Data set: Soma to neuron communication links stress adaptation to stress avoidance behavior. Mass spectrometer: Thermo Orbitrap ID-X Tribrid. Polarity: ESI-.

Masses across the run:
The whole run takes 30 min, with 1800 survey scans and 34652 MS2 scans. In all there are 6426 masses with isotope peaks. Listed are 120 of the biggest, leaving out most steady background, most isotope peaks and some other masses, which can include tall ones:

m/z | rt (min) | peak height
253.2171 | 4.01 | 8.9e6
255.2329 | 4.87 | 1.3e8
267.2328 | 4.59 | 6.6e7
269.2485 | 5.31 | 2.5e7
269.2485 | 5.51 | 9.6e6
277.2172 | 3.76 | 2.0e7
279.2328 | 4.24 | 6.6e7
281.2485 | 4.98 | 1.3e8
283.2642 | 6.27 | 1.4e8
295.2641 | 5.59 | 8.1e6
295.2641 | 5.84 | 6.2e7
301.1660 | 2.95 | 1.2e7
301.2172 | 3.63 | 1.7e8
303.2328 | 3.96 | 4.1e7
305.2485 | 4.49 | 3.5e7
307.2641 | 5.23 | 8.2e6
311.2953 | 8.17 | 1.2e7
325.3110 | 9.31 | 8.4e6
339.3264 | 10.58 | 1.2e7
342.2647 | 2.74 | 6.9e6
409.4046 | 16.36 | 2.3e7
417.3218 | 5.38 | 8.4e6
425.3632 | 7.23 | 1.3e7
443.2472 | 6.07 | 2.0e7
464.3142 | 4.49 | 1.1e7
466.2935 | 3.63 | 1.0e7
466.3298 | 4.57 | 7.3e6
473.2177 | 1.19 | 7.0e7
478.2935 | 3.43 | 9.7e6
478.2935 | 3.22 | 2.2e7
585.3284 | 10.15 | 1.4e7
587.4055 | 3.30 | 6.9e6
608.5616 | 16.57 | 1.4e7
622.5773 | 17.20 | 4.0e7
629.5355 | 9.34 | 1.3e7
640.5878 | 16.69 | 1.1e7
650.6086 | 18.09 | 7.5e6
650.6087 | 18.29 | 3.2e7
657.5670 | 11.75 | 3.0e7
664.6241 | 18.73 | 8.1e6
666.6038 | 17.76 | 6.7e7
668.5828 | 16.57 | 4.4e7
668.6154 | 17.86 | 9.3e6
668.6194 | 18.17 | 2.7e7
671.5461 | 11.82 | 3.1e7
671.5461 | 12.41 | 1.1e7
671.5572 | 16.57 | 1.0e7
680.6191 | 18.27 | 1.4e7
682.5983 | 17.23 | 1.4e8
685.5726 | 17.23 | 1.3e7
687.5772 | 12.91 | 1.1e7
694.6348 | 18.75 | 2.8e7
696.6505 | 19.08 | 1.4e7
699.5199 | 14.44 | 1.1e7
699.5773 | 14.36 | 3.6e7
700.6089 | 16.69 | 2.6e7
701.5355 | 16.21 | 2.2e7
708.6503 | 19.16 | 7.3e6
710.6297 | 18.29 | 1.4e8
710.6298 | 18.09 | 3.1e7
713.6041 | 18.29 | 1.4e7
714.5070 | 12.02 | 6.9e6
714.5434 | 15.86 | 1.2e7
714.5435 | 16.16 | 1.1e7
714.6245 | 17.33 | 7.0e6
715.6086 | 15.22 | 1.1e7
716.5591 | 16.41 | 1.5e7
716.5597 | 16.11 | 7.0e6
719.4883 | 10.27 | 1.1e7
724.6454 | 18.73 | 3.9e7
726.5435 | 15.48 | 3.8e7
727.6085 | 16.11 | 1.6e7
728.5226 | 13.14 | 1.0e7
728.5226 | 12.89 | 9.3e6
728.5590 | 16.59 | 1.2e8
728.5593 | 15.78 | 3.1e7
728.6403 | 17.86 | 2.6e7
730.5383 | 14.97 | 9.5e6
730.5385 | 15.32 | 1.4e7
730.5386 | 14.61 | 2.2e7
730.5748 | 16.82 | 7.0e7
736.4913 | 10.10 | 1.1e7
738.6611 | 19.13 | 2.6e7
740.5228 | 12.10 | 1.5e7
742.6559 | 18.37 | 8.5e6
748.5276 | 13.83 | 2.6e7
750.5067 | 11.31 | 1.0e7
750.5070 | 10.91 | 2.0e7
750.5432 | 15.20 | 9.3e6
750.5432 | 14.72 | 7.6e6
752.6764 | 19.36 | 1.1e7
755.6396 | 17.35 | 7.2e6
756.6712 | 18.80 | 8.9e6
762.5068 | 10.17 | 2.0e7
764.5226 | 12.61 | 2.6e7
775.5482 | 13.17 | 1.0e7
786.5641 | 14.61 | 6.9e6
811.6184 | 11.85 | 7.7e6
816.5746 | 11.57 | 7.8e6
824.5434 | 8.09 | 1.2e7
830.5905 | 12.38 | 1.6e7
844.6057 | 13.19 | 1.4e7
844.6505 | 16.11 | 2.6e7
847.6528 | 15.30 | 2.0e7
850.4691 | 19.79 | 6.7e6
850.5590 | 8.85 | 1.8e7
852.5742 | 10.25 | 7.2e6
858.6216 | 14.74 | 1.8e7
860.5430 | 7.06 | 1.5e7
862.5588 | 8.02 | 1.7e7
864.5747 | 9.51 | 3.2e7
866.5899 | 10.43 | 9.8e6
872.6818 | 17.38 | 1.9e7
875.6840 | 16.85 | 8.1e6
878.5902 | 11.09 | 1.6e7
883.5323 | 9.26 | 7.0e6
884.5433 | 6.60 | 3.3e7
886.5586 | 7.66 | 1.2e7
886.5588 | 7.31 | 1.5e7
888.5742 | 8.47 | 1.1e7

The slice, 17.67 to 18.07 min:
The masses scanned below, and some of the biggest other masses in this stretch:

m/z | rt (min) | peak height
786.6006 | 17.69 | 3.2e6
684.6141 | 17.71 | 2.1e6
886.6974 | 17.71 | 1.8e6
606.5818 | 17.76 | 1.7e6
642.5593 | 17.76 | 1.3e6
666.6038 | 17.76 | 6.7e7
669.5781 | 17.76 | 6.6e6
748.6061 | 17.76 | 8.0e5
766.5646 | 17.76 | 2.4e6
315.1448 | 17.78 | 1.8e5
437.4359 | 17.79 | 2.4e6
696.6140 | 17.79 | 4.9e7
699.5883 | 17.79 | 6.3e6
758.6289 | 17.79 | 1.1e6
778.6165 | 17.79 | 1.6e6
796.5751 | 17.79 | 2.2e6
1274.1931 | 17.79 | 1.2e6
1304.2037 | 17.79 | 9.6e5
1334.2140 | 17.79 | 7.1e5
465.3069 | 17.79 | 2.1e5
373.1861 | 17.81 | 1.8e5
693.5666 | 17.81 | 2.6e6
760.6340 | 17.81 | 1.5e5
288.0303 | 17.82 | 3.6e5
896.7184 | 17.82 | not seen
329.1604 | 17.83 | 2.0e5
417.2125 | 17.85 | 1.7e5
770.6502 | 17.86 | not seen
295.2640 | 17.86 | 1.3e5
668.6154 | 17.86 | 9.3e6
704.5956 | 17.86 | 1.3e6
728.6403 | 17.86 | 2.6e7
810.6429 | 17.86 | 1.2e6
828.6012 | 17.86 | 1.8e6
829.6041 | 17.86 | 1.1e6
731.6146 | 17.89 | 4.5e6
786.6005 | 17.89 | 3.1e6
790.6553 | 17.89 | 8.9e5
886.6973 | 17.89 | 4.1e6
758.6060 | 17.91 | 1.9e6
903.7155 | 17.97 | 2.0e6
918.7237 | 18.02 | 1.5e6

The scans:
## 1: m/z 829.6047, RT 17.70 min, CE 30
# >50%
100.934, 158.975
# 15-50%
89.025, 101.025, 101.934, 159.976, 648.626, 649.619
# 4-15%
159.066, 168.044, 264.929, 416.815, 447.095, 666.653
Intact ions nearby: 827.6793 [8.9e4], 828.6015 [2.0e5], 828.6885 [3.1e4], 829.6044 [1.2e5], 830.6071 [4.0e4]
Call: No confident formula. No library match.

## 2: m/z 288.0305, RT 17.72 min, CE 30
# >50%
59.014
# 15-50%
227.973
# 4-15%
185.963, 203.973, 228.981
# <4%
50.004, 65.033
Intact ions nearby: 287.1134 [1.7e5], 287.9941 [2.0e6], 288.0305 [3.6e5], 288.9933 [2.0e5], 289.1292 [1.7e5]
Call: Tentative formulas, best first: C11H12Cl2N3O2- 0.66. If right, neutral C11H13Cl2N3O2, [M-H]-. If C11H12Cl2N3O2-: assigned product ions: 227.973 C8H4Cl2N3O-, 203.973 C6H4Cl2N3O-, 185.963 C6H2Cl2N3-, 59.014 C2H3O2-. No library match. The spectrum may be mixed.

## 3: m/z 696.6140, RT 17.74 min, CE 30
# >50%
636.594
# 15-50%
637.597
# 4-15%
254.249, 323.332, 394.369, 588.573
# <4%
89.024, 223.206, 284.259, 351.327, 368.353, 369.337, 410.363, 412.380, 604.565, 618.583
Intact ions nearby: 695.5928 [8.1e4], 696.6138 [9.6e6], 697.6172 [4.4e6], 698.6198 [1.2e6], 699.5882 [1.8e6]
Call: The ion is C42H82NO6-.
Annotated peaks: 636.594 C40H78NO4- (loss of C2H4O2); 588.573 C39H74NO2-; 394.369 C25H48NO2-; 323.332 C22H43O-; 254.249 C16H32NO-

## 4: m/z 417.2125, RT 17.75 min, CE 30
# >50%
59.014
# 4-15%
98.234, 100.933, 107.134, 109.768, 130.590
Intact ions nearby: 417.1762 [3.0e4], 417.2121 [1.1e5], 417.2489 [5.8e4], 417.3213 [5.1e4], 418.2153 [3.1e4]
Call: The ion is C20H33O9-. This scan alone may not settle the call. The spectrum may be mixed.
Annotated peaks: 59.014 C2H3O2-

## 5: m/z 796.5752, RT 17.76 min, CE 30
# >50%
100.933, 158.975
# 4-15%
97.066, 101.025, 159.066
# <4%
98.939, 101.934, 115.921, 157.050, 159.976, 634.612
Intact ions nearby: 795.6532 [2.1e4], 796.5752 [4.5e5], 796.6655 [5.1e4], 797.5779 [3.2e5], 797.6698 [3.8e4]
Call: No confident formula. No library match.

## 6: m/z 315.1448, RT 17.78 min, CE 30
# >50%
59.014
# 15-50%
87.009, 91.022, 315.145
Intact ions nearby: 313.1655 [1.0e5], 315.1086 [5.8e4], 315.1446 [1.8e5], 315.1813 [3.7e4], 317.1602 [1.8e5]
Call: The ion is C15H23O7-. This scan alone may not settle the call.
Annotated peaks: 315.145 C15H23O7- precursor; 87.009 C3H3O3-; 59.014 C2H3O2-

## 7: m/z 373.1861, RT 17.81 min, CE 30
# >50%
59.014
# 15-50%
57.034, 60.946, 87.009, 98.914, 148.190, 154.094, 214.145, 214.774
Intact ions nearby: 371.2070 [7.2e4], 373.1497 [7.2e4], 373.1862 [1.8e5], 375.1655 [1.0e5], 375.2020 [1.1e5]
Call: Best ion formula, uncertain: C18H29O8-.
Annotated peaks: 87.009 C3H3O3-; 59.014 C2H3O2-; 57.034 C3H5O-

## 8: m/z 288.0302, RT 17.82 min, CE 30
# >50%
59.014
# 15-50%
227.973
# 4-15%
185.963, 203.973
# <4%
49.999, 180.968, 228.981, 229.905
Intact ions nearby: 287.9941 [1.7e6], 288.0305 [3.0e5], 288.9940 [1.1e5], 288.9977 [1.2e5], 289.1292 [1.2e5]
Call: Tentative formulas, best first: C11H12Cl2N3O2- 0.32. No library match. The spectrum may be mixed.

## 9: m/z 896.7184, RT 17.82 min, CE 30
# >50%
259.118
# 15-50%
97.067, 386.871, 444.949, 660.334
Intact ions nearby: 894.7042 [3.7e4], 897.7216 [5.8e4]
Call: Best ion formula, uncertain: C52H98NO10-.

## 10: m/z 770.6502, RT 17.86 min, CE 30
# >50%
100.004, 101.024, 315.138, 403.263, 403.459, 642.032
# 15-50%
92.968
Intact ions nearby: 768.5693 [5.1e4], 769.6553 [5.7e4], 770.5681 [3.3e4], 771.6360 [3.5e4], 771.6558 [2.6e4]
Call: Best ion formula, uncertain: C45H88NO8-.

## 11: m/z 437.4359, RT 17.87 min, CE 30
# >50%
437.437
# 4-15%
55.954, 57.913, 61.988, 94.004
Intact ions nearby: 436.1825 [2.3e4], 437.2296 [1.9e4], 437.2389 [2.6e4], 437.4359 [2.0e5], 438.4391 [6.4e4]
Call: Best ion formula, uncertain: C29H57O2-. This scan alone may not settle the call.

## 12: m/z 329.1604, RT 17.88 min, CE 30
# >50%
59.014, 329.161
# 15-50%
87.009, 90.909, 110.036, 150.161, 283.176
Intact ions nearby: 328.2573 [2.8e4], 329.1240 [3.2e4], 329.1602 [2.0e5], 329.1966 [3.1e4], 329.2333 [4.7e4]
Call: Best ion formula, uncertain: C16H25O7-. This scan alone may not settle the call.
Annotated peaks: 329.161 C16H25O7- precursor; 87.009 C3H3O3-; 59.014 C2H3O2-

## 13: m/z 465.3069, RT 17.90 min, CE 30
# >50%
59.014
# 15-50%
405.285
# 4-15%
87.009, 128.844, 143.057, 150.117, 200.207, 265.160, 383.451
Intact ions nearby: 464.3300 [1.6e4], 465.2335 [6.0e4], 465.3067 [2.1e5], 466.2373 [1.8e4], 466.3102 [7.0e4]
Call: Losses from the precursor: C2H4O2 to 405.285. Tentative formulas, best first: C23H45O9- 0.36. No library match.

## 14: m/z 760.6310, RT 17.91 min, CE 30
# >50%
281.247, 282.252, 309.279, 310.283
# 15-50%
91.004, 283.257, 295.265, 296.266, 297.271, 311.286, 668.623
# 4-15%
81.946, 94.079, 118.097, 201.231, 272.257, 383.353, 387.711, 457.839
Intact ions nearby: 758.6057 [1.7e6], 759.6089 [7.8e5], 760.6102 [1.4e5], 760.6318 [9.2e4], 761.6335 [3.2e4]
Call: Best ion formula, uncertain: C43H86NO9-. Another ion of the same compound would help confirm this. The spectrum may be mixed.

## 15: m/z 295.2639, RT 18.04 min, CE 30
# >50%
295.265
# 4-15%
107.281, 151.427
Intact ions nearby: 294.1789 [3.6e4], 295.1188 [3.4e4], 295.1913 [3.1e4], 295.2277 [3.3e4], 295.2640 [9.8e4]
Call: The ion is C19H35O2-. May be an in-source fragment. The spectrum may be mixed.

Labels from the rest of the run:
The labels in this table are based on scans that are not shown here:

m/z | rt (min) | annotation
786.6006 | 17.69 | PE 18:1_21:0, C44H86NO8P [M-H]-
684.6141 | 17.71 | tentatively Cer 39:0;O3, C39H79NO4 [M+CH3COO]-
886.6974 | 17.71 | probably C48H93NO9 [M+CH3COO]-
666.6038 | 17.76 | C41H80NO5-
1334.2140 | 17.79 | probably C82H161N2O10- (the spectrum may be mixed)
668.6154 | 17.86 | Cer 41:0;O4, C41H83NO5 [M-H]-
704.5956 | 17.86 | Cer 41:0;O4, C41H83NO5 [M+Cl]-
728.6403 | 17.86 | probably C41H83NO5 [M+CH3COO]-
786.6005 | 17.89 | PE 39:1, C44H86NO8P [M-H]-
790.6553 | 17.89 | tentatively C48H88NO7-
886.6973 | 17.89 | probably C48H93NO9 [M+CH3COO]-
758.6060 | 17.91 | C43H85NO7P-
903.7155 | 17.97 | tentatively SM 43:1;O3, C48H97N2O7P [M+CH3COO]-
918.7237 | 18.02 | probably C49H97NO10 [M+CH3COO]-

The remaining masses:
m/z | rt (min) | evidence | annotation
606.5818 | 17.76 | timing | probably [M-H]- of the molecule that gives 666.6038 (C39H77NO3)
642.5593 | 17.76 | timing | probably [M+Cl]- of the molecule that gives 666.6038 (C39H77NO3)
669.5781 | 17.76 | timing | probably [M+NO3]- of the molecule that gives 666.6038 (C39H77NO3)
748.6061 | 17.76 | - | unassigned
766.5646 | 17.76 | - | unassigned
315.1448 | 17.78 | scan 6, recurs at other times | probably C15H23O7- (perhaps background, or a peak's tail)
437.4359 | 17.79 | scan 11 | tentatively C29H57O2-
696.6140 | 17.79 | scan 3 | C42H82NO6-, which with 699.5883 and 1274.1931 fits [M+CH3COO]- of C40H79NO4
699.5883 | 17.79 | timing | probably [M+NO3]- of the molecule that gives 696.6140 (C40H79NO4)
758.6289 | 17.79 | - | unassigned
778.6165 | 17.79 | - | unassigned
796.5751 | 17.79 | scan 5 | unassigned
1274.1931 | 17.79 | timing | probably [2M-H]- of the molecule that gives 696.6140 (C40H79NO4)
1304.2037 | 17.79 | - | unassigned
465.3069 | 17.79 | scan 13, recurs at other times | unassigned (perhaps background, or a peak's tail)
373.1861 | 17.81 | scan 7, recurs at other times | tentatively C18H29O8- (perhaps background, or a peak's tail)
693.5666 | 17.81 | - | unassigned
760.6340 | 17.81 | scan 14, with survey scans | probably an isotope peak of 758.6289, and not the ion that its scan alone suggests
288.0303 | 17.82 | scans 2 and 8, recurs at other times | unassigned (perhaps background, or a peak's tail)
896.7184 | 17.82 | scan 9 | tentatively C52H98NO10- (not in the survey scan, so doubtful)
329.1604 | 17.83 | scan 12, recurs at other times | tentatively C16H25O7- (perhaps background, or a peak's tail)
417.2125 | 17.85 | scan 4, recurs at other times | probably C20H33O9- (the spectrum may be mixed) (perhaps background, or a peak's tail)
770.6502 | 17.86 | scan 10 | tentatively C45H88NO8- (not in the survey scan, so doubtful)
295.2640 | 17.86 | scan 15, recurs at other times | probably C19H35O2- (the spectrum may be mixed) (perhaps background, or a peak's tail)
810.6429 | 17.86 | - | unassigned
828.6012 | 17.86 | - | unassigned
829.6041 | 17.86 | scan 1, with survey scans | probably an isotope peak of 828.6012
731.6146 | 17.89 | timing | probably [M+NO3]- of the molecule that gives 704.5956 (Cer 41:0;O4)

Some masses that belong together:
- At 17.76 min, 4 masses probably come from one molecule, C39H77NO3: 666.6038 [M+CH3COO]-, 606.5818 [M-H]-, 642.5593 [M+Cl]- and 669.5781 [M+NO3]-.
- At 17.79 min, 3 masses probably come from one molecule, C40H79NO4: 696.6140 [M+CH3COO]-, 699.5883 [M+NO3]- and 1274.1931 [2M-H]-.
- At 17.86 min, 2 masses probably come from one molecule, Cer 41:0;O4 (C41H83NO5): 704.5956 [M+Cl]- and 731.6146 [M+NO3]-.